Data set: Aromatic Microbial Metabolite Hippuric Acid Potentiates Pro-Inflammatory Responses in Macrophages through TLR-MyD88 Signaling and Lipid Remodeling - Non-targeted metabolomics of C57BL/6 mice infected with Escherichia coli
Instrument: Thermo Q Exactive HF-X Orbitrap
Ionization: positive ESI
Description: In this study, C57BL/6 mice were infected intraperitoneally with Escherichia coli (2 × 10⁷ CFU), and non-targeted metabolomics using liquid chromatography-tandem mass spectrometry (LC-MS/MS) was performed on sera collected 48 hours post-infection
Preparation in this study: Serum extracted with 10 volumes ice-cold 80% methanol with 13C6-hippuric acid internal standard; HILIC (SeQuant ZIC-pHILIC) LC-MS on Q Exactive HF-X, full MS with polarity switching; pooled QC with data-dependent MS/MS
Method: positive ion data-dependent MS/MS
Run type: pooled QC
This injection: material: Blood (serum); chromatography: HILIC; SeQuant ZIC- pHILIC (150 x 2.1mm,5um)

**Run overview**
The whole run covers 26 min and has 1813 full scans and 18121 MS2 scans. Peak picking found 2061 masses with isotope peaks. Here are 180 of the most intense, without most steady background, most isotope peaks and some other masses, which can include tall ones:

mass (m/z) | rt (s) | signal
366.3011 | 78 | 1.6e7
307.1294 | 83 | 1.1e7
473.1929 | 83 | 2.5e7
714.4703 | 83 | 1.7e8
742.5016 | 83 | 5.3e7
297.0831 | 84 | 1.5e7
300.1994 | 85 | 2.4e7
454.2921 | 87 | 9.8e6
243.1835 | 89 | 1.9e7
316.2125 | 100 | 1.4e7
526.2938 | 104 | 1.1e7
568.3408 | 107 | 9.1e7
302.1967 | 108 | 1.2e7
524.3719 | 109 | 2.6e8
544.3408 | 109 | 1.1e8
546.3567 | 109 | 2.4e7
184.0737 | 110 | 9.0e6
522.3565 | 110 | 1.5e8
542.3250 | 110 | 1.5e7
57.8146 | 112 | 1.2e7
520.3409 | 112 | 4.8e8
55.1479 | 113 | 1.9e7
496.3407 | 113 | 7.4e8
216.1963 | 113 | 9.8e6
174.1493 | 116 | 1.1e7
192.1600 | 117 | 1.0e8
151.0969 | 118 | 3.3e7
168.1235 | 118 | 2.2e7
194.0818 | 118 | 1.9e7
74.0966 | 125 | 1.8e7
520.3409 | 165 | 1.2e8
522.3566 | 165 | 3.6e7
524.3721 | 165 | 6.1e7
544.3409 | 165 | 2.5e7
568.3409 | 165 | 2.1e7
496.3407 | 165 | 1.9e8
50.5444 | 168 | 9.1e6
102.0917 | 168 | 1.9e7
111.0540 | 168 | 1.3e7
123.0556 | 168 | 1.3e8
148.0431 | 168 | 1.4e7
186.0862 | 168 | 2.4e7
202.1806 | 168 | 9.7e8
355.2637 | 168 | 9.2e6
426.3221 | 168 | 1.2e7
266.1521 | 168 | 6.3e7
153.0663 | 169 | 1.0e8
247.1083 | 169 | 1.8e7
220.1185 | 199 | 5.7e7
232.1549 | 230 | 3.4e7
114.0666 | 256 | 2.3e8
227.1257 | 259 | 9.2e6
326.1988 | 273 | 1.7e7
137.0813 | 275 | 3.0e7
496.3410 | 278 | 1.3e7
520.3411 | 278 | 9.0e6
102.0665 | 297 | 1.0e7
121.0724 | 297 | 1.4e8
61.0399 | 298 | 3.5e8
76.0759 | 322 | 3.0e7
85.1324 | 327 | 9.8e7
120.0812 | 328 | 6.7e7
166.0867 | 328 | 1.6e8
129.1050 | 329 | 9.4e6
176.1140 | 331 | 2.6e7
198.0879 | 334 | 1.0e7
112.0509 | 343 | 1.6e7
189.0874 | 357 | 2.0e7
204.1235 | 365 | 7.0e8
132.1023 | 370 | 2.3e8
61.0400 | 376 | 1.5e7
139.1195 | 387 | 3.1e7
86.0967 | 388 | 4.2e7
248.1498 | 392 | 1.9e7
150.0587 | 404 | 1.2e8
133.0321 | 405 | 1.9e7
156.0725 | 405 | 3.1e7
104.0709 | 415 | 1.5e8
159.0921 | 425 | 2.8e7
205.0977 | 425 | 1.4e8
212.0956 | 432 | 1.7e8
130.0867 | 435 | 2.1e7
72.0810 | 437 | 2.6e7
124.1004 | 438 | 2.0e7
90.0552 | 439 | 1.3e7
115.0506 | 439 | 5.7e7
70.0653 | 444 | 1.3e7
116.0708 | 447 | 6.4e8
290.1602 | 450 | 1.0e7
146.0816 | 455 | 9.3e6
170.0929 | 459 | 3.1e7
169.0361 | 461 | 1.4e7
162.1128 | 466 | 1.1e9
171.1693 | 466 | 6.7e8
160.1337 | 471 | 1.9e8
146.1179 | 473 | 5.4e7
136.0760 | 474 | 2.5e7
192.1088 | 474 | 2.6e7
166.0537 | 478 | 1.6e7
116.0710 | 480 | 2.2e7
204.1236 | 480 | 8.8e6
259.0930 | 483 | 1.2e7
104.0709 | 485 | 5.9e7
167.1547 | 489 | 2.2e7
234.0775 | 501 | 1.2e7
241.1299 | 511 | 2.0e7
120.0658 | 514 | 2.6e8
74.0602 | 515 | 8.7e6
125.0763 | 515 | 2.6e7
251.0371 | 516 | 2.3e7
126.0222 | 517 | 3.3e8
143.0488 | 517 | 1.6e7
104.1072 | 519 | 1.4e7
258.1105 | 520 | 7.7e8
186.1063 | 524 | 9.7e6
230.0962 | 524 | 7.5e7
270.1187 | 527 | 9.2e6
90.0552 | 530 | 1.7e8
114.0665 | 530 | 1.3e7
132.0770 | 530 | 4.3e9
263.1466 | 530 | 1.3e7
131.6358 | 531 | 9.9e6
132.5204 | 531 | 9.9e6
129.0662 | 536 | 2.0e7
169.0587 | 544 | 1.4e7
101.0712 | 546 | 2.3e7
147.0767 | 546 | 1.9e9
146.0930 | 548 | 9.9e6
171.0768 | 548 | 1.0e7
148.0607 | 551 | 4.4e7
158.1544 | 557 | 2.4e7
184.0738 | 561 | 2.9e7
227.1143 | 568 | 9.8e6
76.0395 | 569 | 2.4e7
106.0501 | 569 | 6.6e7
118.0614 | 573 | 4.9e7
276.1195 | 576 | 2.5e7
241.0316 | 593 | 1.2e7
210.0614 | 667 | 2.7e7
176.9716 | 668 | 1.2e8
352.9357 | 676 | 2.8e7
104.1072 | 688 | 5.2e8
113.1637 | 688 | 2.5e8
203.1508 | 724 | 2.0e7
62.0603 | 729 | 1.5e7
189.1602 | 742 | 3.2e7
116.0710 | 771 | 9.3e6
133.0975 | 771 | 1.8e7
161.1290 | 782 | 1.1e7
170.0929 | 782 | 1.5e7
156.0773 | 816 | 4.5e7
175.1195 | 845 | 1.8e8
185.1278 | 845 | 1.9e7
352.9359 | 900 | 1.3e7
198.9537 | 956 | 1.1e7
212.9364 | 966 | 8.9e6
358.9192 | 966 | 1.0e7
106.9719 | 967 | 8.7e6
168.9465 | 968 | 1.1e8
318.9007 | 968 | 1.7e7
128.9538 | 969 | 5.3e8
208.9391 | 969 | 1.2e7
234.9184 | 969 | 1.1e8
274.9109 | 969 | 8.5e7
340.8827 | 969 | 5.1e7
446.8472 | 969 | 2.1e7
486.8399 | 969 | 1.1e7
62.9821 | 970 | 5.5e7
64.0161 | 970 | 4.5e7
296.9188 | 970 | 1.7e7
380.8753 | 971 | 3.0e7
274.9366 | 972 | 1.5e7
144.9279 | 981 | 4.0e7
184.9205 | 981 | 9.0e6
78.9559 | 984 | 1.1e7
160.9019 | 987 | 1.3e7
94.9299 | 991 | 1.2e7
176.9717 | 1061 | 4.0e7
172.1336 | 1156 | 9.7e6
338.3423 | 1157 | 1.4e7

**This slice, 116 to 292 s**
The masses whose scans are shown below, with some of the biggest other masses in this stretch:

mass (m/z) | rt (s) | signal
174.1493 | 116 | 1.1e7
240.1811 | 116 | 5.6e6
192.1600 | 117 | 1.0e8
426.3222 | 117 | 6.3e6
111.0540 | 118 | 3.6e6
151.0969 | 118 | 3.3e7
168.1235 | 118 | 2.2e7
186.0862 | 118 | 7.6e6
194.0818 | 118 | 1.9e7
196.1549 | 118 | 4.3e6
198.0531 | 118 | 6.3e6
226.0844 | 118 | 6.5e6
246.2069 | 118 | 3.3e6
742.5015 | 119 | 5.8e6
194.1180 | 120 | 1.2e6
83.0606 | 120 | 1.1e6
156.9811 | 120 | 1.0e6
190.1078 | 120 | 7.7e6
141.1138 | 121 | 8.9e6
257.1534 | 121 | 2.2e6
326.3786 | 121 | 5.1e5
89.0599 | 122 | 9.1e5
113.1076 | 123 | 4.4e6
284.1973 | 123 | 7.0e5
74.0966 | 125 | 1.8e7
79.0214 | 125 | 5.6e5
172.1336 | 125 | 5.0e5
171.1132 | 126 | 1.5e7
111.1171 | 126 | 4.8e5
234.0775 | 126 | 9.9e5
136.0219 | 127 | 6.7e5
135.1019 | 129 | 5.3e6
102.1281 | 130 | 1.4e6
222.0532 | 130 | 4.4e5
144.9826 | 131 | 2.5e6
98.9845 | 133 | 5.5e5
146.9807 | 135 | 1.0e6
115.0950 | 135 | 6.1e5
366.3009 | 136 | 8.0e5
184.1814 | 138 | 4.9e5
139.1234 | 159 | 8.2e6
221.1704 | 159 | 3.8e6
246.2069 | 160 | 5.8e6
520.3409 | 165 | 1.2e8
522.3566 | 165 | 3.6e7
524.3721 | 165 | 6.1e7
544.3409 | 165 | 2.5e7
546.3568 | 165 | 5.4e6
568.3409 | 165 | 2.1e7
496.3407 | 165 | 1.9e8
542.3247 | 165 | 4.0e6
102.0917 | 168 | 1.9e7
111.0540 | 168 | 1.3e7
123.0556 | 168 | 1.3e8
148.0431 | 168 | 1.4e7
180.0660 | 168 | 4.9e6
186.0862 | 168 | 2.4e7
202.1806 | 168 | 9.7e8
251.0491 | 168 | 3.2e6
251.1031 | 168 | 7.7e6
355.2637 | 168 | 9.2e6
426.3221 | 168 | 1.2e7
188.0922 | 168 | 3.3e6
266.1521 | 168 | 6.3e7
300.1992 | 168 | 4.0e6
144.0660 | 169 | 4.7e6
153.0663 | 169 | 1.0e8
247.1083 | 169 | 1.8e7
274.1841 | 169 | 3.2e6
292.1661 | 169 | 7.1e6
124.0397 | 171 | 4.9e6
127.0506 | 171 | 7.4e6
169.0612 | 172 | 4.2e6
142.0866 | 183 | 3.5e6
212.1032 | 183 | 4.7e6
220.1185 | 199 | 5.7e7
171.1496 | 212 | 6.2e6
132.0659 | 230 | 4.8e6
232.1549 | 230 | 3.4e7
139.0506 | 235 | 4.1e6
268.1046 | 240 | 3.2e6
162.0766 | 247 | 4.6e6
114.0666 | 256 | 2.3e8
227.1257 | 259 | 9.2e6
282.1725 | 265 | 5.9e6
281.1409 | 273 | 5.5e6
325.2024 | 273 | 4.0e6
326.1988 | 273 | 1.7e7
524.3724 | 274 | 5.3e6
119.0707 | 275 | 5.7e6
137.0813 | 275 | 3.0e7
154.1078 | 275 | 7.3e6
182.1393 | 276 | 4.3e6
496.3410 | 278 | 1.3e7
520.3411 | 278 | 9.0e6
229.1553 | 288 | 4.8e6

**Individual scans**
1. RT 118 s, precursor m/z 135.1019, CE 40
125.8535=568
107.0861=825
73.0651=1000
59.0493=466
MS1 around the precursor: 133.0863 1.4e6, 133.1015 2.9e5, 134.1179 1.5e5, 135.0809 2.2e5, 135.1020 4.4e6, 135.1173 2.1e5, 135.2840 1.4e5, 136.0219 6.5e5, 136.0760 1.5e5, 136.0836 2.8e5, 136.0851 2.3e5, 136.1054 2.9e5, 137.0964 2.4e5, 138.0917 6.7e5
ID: Composition C6H15O3+; not identified further. Estimated probability 1.00.
Peak formulas, by exact mass: 59.0493 C3H7O+ (C3H8O2 lost); 73.0651 C4H9O+ (C2H6O2 lost)

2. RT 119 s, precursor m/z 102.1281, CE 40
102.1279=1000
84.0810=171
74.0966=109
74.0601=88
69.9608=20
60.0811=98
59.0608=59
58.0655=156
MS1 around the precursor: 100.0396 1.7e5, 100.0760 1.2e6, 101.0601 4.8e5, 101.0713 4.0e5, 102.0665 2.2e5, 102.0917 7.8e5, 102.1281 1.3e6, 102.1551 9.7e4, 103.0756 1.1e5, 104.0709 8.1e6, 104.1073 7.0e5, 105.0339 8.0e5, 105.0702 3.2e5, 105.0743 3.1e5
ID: Composition C6H16N+; not identified further. Estimated probability 0.99. Likely class: Organonitrogen compounds.
Peak formulas, by exact mass: 58.0655 C3H8N+ (C3H8 lost); 60.0811 C3H10N+ (C3H6 lost); 74.0966 C4H12N+ (C2H4 lost); 102.1279 C6H16N+ (precursor)

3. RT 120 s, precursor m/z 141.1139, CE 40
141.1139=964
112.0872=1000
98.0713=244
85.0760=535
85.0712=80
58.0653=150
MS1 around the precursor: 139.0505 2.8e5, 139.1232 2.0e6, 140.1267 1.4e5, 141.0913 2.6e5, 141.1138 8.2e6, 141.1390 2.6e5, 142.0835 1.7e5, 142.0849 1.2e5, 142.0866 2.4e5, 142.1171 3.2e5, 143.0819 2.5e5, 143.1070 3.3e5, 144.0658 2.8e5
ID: [M+H]+ of C6H12N4; probably Methenamine, C1N2CN3CN1CN(C2)C3 or a near isomer. Estimated probability 0.90. Likely class: Diazinanes.
Peak formulas, by exact mass: 58.0653 C3H8N+ (C3H5N3 lost); 85.0760 C4H9N2+ (C2H4N2 lost); 98.0713 C4H8N3+ (C2H5N lost); 112.0872 C5H10N3+ (CH3N lost); 141.1139 C6H13N4+ (precursor)
Possible structures for C6H12N4 [M+H]+ (probability): Methenamine, C1N2CN3CN1CN(C2)C3, p=0.45; none of these, p=0.55

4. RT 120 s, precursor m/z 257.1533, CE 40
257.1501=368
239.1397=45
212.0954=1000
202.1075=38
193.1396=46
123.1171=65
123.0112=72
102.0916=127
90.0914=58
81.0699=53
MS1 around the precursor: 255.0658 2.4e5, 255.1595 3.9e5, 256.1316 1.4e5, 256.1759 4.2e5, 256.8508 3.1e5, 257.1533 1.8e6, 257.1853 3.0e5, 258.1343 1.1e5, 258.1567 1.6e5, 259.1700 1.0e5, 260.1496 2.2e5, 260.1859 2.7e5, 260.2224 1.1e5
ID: Losses from the precursor: C2H7N to 212.0954. By mass alone: 123.1171 C9H15+, 90.0914 C4H12NO+, 81.0699 C6H9+.

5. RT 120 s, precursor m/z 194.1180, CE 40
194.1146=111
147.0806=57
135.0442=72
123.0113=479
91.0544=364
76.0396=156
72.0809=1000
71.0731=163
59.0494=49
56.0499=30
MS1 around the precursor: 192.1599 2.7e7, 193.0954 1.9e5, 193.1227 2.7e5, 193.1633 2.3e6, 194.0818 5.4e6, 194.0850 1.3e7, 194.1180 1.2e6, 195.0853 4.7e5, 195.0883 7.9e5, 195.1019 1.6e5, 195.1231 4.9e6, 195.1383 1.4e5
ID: By mass alone: 91.0544 C7H7+, 76.0396 C2H6NO2+, 72.0809 C4H10N+. Often a marker: 91.0544 (benzyl or tropylium); isomers are possible. The spectrum may be mixed.

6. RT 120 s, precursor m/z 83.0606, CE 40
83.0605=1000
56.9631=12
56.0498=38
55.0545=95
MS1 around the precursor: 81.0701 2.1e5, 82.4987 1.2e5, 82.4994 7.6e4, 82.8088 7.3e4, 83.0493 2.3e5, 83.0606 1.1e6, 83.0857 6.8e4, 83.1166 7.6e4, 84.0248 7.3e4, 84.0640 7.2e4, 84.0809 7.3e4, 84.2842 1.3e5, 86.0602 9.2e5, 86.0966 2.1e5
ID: Ion C4H7N2+, likely [M+H]+ of C4H6N2; structure open.

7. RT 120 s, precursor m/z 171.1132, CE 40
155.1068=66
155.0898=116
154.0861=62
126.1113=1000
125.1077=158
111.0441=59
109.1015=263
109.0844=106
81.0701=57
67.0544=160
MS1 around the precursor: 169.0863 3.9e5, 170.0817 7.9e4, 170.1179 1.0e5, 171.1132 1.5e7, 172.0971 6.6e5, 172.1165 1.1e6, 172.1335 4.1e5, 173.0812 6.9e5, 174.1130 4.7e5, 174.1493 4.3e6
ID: Composition C8H15N2O2+; not identified further. Some main peaks are unassigned, so the spectrum may be mixed.

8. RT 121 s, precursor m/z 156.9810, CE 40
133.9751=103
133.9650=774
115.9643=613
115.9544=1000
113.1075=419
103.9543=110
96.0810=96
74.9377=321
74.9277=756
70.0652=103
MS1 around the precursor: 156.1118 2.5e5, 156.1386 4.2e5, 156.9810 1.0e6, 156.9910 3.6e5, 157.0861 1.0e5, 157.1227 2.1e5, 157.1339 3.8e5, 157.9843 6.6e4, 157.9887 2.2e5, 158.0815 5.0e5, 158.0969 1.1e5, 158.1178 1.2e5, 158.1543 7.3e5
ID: Not annotated. The spectrum may be mixed.

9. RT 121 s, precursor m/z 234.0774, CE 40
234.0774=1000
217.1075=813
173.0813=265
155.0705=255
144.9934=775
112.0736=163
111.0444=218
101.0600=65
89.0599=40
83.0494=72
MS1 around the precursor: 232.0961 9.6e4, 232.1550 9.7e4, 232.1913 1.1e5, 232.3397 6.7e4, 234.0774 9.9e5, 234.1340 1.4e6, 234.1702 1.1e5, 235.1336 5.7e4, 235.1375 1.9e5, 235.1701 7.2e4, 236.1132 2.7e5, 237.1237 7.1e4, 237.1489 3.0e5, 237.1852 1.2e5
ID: Ion C7H17NNaO4S+, likely [M+Na]+ of C7H17NO4S; structure open. The spectrum may be mixed.

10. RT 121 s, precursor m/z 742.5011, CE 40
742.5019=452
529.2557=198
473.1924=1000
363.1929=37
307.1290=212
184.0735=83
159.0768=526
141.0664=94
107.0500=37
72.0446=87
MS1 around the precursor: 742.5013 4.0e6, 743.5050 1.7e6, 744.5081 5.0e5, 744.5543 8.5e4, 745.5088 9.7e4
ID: Best ion formula, uncertain: C42H68N3O8+. Estimated probability 0.66.
Peak formulas, by exact mass: 72.0446 C3H6NO+; 141.0664 C6H9N2O2+; 159.0768 C6H11N2O3+; 307.1290 C15H19N2O5+; 473.1924 C24H29N2O8+; 529.2557 C28H37N2O8+; 742.5019 C42H68N3O8+ (precursor)

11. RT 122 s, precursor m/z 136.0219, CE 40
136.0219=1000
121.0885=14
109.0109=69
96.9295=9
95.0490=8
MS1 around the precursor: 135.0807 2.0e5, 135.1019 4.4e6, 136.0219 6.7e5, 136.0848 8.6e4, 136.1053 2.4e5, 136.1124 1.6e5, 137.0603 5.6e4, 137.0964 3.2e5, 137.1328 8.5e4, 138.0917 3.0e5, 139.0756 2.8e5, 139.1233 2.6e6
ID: Composition C7H6NS+; not identified further. Estimated probability 0.99.
Peak formulas, by exact mass: 109.0109 C6H5S+ (HCN lost); 136.0219 C7H6NS+ (precursor)

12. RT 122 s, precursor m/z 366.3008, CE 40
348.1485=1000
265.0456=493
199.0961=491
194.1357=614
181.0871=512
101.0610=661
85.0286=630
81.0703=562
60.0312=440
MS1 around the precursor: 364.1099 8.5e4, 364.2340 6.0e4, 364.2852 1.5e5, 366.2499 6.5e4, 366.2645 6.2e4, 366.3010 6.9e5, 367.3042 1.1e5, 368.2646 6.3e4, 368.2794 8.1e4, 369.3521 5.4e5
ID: Best ion formula, uncertain: C22H40NO3+.

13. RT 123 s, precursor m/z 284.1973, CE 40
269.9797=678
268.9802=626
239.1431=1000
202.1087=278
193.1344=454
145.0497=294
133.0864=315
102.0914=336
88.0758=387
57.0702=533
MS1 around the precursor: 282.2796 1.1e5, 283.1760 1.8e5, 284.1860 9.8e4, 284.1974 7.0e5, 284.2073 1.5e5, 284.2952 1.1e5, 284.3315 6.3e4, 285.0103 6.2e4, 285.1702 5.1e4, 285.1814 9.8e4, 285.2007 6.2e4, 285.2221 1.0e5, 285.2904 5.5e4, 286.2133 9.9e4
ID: Best ion formula, uncertain: C14H26N3O3+. This spectrum alone may not be enough to confirm it.

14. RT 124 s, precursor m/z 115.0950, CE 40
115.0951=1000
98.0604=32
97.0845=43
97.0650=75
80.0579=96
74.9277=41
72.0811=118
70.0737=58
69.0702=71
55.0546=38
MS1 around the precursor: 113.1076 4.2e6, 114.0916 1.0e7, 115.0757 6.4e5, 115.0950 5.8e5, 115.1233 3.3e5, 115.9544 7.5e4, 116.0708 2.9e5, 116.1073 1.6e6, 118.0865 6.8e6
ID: Losses from the precursor: H2O to 97.0845, H2O + NH3 to 80.0579, CH3NO to 70.0737. The spectrum may be mixed.

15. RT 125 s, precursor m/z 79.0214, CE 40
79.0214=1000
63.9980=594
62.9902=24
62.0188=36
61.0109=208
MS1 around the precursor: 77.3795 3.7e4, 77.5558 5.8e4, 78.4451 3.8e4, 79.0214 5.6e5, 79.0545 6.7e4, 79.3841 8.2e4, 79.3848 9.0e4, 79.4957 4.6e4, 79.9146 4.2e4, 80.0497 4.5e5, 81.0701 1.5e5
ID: [M+H]+ of C2H6OS; probably Dimethyl sulfoxide, C[S+](C)[O-] or a near isomer. Estimated probability 0.87.
Peak formulas, by exact mass: 61.0109 C2H5S+ (H2O lost); 62.9902 CH3OS+ (CH4 lost); 79.0214 C2H7OS+ (precursor)
Possible structures for C2H6OS [M+H]+ (probability): Dimethyl sulfoxide, C[S+](C)[O-], p=0.45; none of these, p=0.55

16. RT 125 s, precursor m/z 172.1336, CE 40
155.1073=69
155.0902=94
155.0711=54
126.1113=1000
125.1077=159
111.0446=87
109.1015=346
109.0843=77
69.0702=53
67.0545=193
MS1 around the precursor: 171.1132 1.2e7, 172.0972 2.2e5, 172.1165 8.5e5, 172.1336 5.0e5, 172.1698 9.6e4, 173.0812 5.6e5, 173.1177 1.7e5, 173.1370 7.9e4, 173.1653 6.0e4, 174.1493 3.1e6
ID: Composition C9H18NO2+; not identified further. The spectrum may be mixed.

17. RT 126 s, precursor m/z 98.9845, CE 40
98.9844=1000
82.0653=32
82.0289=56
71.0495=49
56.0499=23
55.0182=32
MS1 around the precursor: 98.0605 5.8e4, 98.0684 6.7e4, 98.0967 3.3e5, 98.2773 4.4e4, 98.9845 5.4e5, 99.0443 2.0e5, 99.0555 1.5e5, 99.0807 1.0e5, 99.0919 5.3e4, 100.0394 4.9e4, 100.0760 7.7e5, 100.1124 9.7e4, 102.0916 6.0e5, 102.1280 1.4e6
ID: Best ion formula, uncertain: H4O4P+. Possibly formed in the source.

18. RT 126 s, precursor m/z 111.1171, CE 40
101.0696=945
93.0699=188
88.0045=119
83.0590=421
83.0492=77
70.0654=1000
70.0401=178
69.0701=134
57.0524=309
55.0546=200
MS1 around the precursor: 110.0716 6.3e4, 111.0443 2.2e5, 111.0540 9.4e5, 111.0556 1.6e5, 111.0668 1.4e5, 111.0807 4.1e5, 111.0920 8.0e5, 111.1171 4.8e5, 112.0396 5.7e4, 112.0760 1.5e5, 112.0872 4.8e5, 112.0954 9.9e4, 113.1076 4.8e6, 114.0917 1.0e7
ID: By mass alone: 69.0701 C5H9+, 55.0546 C4H7+. The spectrum may be mixed.

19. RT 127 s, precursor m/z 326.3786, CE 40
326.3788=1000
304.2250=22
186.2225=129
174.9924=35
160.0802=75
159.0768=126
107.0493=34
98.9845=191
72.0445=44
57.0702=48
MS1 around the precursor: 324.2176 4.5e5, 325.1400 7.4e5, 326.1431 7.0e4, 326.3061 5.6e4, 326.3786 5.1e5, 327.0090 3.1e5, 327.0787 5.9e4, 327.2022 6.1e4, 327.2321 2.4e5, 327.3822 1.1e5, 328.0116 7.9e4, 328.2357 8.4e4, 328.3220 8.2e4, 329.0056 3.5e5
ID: Best ion formula, uncertain: C22H48N+. This spectrum alone may not be enough to confirm it.

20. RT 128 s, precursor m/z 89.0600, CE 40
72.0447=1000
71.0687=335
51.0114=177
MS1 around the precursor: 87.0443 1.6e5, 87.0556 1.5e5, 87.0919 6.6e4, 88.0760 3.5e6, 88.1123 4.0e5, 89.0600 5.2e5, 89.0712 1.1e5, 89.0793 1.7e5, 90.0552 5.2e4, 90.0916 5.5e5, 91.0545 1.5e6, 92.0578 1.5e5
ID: Best ion formula, uncertain: C4H9O2+.

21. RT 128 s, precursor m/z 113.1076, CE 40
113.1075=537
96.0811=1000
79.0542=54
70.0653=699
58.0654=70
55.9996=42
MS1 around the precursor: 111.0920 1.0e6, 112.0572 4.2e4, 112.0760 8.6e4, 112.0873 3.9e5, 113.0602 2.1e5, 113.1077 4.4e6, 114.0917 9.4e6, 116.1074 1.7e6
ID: Composition C6H13N2+; not identified further. Estimated probability 1.00.
Peak formulas, by exact mass: 58.0654 C3H8N+ (C3H5N lost); 70.0653 C4H8N+ (C2H5N lost); 96.0811 C6H10N+ (NH3 lost); 113.1075 C6H13N2+ (precursor)

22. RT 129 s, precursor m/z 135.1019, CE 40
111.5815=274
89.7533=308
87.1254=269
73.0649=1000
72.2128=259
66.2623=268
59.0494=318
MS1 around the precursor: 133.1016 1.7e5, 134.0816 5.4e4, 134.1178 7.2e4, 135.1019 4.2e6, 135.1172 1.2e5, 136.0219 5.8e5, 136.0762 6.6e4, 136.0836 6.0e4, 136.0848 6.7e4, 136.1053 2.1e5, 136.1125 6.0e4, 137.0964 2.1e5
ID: Composition C6H15O3+; not identified further. This scan alone may not settle the call. Some main peaks are unassigned, so the spectrum may be mixed.

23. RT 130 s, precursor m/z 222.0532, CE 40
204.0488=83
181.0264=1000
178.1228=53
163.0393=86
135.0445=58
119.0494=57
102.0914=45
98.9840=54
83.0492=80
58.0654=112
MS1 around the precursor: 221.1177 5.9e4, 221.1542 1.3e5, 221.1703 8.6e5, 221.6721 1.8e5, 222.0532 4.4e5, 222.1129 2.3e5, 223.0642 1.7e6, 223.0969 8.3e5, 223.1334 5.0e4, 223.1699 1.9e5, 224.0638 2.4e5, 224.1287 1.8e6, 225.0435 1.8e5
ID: Composition C7H13NO5P+; not identified further. This ion alone may not settle the call. Estimated probability 0.92.
Peak formulas, by exact mass: 58.0654 C3H8N+; 83.0492 C5H7O+; 98.9840 H4O4P+; 102.0914 C5H12NO+; 181.0264 C5H10O5P+ (C2H3N lost)

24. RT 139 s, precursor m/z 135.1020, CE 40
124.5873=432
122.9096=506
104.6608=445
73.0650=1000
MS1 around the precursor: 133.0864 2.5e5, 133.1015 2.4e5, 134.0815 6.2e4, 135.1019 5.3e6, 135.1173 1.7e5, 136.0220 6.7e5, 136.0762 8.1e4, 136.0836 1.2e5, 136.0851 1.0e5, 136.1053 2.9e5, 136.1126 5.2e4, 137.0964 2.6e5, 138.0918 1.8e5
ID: Composition C6H15O3+; not identified further. This scan alone may not settle the call.

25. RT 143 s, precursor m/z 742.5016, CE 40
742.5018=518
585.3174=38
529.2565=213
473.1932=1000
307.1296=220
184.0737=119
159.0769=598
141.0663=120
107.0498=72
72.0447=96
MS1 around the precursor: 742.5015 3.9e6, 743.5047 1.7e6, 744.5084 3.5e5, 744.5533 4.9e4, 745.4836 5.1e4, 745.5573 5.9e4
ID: Best ion formula, uncertain: C42H68N3O8+. Estimated probability 0.66.
Peak formulas, by exact mass: 72.0447 C3H6NO+; 107.0498 C7H7O+; 141.0663 C6H9N2O2+; 159.0769 C6H11N2O3+; 307.1296 C15H19N2O5+; 473.1932 C24H29N2O8+; 529.2565 C28H37N2O8+; 742.5018 C42H68N3O8+ (precursor)

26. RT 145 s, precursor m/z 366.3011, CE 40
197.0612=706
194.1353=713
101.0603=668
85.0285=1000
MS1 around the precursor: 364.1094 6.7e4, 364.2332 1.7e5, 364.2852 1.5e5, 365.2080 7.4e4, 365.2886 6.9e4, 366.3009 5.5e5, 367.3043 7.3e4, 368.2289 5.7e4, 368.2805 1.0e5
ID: Best ion formula, uncertain: C22H40NO3+. Estimated probability 0.83.
Peak formulas, by exact mass: 85.0285 C4H5O2+; 101.0603 C5H9O2+

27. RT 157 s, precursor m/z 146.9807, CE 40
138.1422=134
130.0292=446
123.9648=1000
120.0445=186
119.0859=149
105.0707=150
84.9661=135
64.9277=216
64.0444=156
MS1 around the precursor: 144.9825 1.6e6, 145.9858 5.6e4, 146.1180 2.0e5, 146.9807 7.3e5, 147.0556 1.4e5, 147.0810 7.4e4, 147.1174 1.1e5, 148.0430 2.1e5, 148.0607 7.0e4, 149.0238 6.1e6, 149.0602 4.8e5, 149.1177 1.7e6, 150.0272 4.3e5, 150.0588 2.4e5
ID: Unassigned.

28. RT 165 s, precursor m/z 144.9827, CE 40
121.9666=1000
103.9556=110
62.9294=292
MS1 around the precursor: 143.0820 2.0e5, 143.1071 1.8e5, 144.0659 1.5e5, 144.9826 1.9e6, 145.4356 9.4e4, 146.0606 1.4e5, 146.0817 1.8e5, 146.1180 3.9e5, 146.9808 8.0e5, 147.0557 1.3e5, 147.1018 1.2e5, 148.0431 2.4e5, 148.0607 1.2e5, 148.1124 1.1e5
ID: Reads as inorganic or metal-containing ion. Estimated probability 0.80.

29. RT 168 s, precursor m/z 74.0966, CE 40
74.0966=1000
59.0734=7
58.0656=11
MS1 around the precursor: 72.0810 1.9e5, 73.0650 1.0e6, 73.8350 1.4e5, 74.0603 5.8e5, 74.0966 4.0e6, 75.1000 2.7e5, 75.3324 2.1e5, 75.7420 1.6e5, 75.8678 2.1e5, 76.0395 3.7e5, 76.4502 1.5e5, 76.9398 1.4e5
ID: Composition C4H12N+; not identified further. Estimated probability 1.00.
Peak formulas, by exact mass: 58.0656 C3H8N+ (CH4 lost); 74.0966 C4H12N+ (precursor)

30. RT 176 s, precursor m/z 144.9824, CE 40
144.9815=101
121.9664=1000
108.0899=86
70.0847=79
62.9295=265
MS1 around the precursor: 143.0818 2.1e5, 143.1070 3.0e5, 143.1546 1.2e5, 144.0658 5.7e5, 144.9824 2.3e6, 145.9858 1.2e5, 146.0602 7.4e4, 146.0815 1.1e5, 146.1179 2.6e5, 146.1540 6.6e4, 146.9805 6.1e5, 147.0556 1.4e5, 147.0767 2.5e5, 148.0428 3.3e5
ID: Reads as inorganic or metal-containing ion. Estimated probability 0.65.

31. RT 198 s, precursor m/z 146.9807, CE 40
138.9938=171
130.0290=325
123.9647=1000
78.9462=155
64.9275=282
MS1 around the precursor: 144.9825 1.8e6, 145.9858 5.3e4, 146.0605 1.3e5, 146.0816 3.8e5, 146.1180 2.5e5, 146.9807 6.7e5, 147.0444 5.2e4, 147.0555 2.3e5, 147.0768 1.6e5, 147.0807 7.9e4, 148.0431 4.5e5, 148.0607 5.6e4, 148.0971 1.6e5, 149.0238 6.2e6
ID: Reads as inorganic or metal-containing ion. Estimated probability 0.65.

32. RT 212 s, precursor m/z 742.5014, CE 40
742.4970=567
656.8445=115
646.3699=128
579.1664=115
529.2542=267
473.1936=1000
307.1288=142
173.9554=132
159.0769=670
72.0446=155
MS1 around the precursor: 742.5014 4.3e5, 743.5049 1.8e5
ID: Candidate ion formulas, none certain: C42H68N3O8+, score 0.19. By mass alone: 159.0769 C6H11N2O3+, 72.0446 C3H6NO+.

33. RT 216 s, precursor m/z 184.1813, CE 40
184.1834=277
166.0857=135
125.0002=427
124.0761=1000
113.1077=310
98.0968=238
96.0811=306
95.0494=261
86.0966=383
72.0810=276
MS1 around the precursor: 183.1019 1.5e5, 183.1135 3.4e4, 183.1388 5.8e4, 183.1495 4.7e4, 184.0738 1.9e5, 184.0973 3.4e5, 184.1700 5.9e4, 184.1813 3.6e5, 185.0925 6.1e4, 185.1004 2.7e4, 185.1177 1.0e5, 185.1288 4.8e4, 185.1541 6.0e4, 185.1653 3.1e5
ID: Best ion formula, uncertain: C10H22N3+. This spectrum alone may not be enough to confirm it. The spectrum may be mixed.

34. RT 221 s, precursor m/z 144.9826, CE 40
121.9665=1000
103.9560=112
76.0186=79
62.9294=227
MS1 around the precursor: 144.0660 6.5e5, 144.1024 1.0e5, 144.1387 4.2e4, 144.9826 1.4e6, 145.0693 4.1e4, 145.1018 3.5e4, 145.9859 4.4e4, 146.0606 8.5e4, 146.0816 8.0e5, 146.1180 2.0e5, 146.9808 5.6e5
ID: Reads as inorganic or metal-containing ion. Estimated probability 0.80.

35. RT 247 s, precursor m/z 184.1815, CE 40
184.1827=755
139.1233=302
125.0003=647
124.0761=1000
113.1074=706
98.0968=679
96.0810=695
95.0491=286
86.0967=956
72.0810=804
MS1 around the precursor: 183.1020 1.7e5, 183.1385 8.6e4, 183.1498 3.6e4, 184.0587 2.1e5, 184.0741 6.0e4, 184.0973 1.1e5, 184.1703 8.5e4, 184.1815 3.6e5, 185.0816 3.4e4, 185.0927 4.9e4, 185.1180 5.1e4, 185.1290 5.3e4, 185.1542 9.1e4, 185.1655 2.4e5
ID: Composition C10H22N3+; not identified further. Estimated probability 0.98. The spectrum may be mixed.
Peak formulas, by exact mass: 72.0810 C4H10N+; 86.0967 C5H12N+ (C5H10N2 lost); 96.0810 C6H10N+ (C4H12N2 lost); 98.0968 C6H12N+ (C4H10N2 lost); 113.1074 C6H13N2+ (C4H9N lost); 139.1233 C8H15N2+ (C2H7N lost); 184.1827 C10H22N3+ (precursor)

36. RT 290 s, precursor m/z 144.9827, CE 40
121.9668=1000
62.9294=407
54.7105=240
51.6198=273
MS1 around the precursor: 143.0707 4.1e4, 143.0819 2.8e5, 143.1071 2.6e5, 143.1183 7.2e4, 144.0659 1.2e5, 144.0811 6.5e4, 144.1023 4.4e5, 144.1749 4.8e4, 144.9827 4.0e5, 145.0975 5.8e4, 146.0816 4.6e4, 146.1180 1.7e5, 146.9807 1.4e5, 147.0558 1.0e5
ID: Reads as inorganic or metal-containing ion. Estimated probability 0.80.

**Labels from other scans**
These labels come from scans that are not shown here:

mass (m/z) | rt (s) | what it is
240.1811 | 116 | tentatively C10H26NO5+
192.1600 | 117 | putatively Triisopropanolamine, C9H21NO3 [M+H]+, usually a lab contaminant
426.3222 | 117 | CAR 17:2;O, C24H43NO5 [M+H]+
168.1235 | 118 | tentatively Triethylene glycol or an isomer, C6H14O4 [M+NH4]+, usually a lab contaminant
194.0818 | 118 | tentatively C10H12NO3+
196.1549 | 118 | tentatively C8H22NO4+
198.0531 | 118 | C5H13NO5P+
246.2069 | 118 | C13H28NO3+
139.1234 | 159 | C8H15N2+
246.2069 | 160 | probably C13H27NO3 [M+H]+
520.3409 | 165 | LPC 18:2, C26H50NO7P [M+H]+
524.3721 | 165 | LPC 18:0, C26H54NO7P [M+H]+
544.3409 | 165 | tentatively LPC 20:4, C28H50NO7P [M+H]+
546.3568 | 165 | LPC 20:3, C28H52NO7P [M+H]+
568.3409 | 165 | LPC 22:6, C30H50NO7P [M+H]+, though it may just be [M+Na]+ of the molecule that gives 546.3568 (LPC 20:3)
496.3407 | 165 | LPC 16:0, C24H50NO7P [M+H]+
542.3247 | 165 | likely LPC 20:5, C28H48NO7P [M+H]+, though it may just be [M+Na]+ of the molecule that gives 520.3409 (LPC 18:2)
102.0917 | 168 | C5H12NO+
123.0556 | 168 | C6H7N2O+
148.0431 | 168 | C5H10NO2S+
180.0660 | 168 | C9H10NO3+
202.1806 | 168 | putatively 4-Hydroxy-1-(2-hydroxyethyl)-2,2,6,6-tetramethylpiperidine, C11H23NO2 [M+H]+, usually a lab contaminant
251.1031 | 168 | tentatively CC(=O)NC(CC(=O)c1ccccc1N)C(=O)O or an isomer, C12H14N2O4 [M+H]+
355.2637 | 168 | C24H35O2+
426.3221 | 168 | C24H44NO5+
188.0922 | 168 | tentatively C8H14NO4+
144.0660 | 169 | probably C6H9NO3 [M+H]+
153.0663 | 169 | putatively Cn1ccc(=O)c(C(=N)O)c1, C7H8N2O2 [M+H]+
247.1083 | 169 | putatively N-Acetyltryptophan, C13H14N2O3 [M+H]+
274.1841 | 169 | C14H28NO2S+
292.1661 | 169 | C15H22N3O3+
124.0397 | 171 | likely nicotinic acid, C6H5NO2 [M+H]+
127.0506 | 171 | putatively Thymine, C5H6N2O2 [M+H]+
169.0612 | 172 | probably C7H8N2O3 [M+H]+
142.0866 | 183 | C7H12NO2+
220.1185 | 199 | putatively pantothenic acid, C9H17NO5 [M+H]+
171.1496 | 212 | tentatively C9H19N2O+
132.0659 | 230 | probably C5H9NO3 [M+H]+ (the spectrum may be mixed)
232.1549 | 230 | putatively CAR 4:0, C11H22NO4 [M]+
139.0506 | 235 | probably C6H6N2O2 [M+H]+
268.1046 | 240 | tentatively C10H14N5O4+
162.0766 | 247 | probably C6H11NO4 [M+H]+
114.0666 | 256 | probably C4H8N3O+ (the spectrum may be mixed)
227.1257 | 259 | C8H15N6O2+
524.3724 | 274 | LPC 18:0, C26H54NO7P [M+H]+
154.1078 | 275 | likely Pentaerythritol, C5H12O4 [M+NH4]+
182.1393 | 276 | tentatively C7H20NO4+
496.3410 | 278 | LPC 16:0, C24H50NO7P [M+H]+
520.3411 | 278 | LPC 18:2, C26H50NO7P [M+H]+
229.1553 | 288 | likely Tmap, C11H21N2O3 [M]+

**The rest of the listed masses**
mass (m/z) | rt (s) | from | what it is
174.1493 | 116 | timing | probably [M+H-H2O]+ of the molecule that gives 192.1600 (putatively Triisopropanolamine), usually a lab contaminant
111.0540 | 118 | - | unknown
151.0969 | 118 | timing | probably [M+H]+ of the molecule that gives 168.1235 (tentatively Triethylene glycol or an isomer), usually a lab contaminant
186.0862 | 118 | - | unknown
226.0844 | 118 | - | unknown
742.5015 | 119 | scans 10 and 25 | tentatively C42H68N3O8+
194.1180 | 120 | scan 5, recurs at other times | unknown (perhaps background, or a peak's tail)
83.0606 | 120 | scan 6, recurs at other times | probably C4H6N2 [M+H]+ (perhaps background, or a peak's tail)
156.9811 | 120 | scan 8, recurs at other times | unknown (perhaps background, or a peak's tail)
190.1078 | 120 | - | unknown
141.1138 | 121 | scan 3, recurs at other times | likely Methenamine or an isomer, C6H12N4 [M+H]+, usually a lab contaminant (perhaps background, or a peak's tail)
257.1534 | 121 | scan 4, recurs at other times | unknown (perhaps background, or a peak's tail)
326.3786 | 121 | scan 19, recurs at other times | tentatively C22H48N+ (perhaps background, or a peak's tail)
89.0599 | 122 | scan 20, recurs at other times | tentatively C4H9O2+ (perhaps background, or a peak's tail)
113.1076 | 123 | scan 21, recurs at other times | C6H13N2+ (perhaps background, or a peak's tail)
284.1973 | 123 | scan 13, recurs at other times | tentatively C14H26N3O3+ (perhaps background, or a peak's tail)
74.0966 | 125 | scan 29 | C4H12N+
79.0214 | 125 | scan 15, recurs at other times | likely Dimethyl sulfoxide or an isomer, C2H6OS [M+H]+, usually a lab contaminant (perhaps background, or a peak's tail)
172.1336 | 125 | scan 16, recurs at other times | probably C9H18NO2+ (the spectrum may be mixed) (perhaps background, or a peak's tail)
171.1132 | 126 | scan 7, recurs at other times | probably C8H15N2O2+ (the spectrum may be mixed) (perhaps background, or a peak's tail)
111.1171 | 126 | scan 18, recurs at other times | unknown (perhaps background, or a peak's tail)
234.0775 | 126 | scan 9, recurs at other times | probably C7H17NO4S [M+Na]+ (the spectrum may be mixed) (perhaps background, or a peak's tail)
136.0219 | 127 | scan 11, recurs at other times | C7H6NS+ (perhaps background, or a peak's tail)
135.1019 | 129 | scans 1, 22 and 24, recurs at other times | C6H15O3+ (perhaps background, or a peak's tail)
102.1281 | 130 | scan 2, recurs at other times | C6H16N+ (perhaps background, or a peak's tail)
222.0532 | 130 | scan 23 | probably C7H13NO5P+
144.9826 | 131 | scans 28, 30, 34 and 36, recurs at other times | probably an inorganic or metal-containing ion (perhaps background, or a peak's tail)
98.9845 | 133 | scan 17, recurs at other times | tentatively H4O4P+ (perhaps background, or a peak's tail)
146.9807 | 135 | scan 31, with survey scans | probably an isotope peak of 144.9826
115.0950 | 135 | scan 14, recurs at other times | unknown (perhaps background, or a peak's tail)
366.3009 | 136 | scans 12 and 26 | tentatively C22H40NO3+
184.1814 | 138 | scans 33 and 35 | tentatively C10H22N3+ (the spectrum may be mixed)
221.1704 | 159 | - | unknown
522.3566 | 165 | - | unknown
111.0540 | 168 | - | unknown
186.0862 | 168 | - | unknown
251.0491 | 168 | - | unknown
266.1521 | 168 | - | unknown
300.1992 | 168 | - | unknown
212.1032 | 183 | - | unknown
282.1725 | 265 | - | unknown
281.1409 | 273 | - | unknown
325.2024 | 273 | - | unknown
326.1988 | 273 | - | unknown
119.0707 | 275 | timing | probably [M+H-H2O]+ of the molecule that gives 154.1078 (likely Pentaerythritol)
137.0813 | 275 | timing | probably [M+H]+ of the molecule that gives 154.1078 (likely Pentaerythritol)

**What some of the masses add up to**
- At 117 s, 2 masses probably come from one molecule, putatively Triisopropanolamine (C9H21NO3), usually a lab contaminant: 192.1600 [M+H]+ and 174.1493 [M+H-H2O]+.
- At 118 s, 2 masses probably come from one molecule, tentatively Triethylene glycol or an isomer (C6H14O4), usually a lab contaminant: 168.1235 [M+NH4]+ and 151.0969 [M+H]+.
- At 275 s, 3 masses probably come from one molecule, likely Pentaerythritol (C5H12O4): 154.1078 [M+NH4]+, 137.0813 [M+H]+ and 119.0707 [M+H-H2O]+.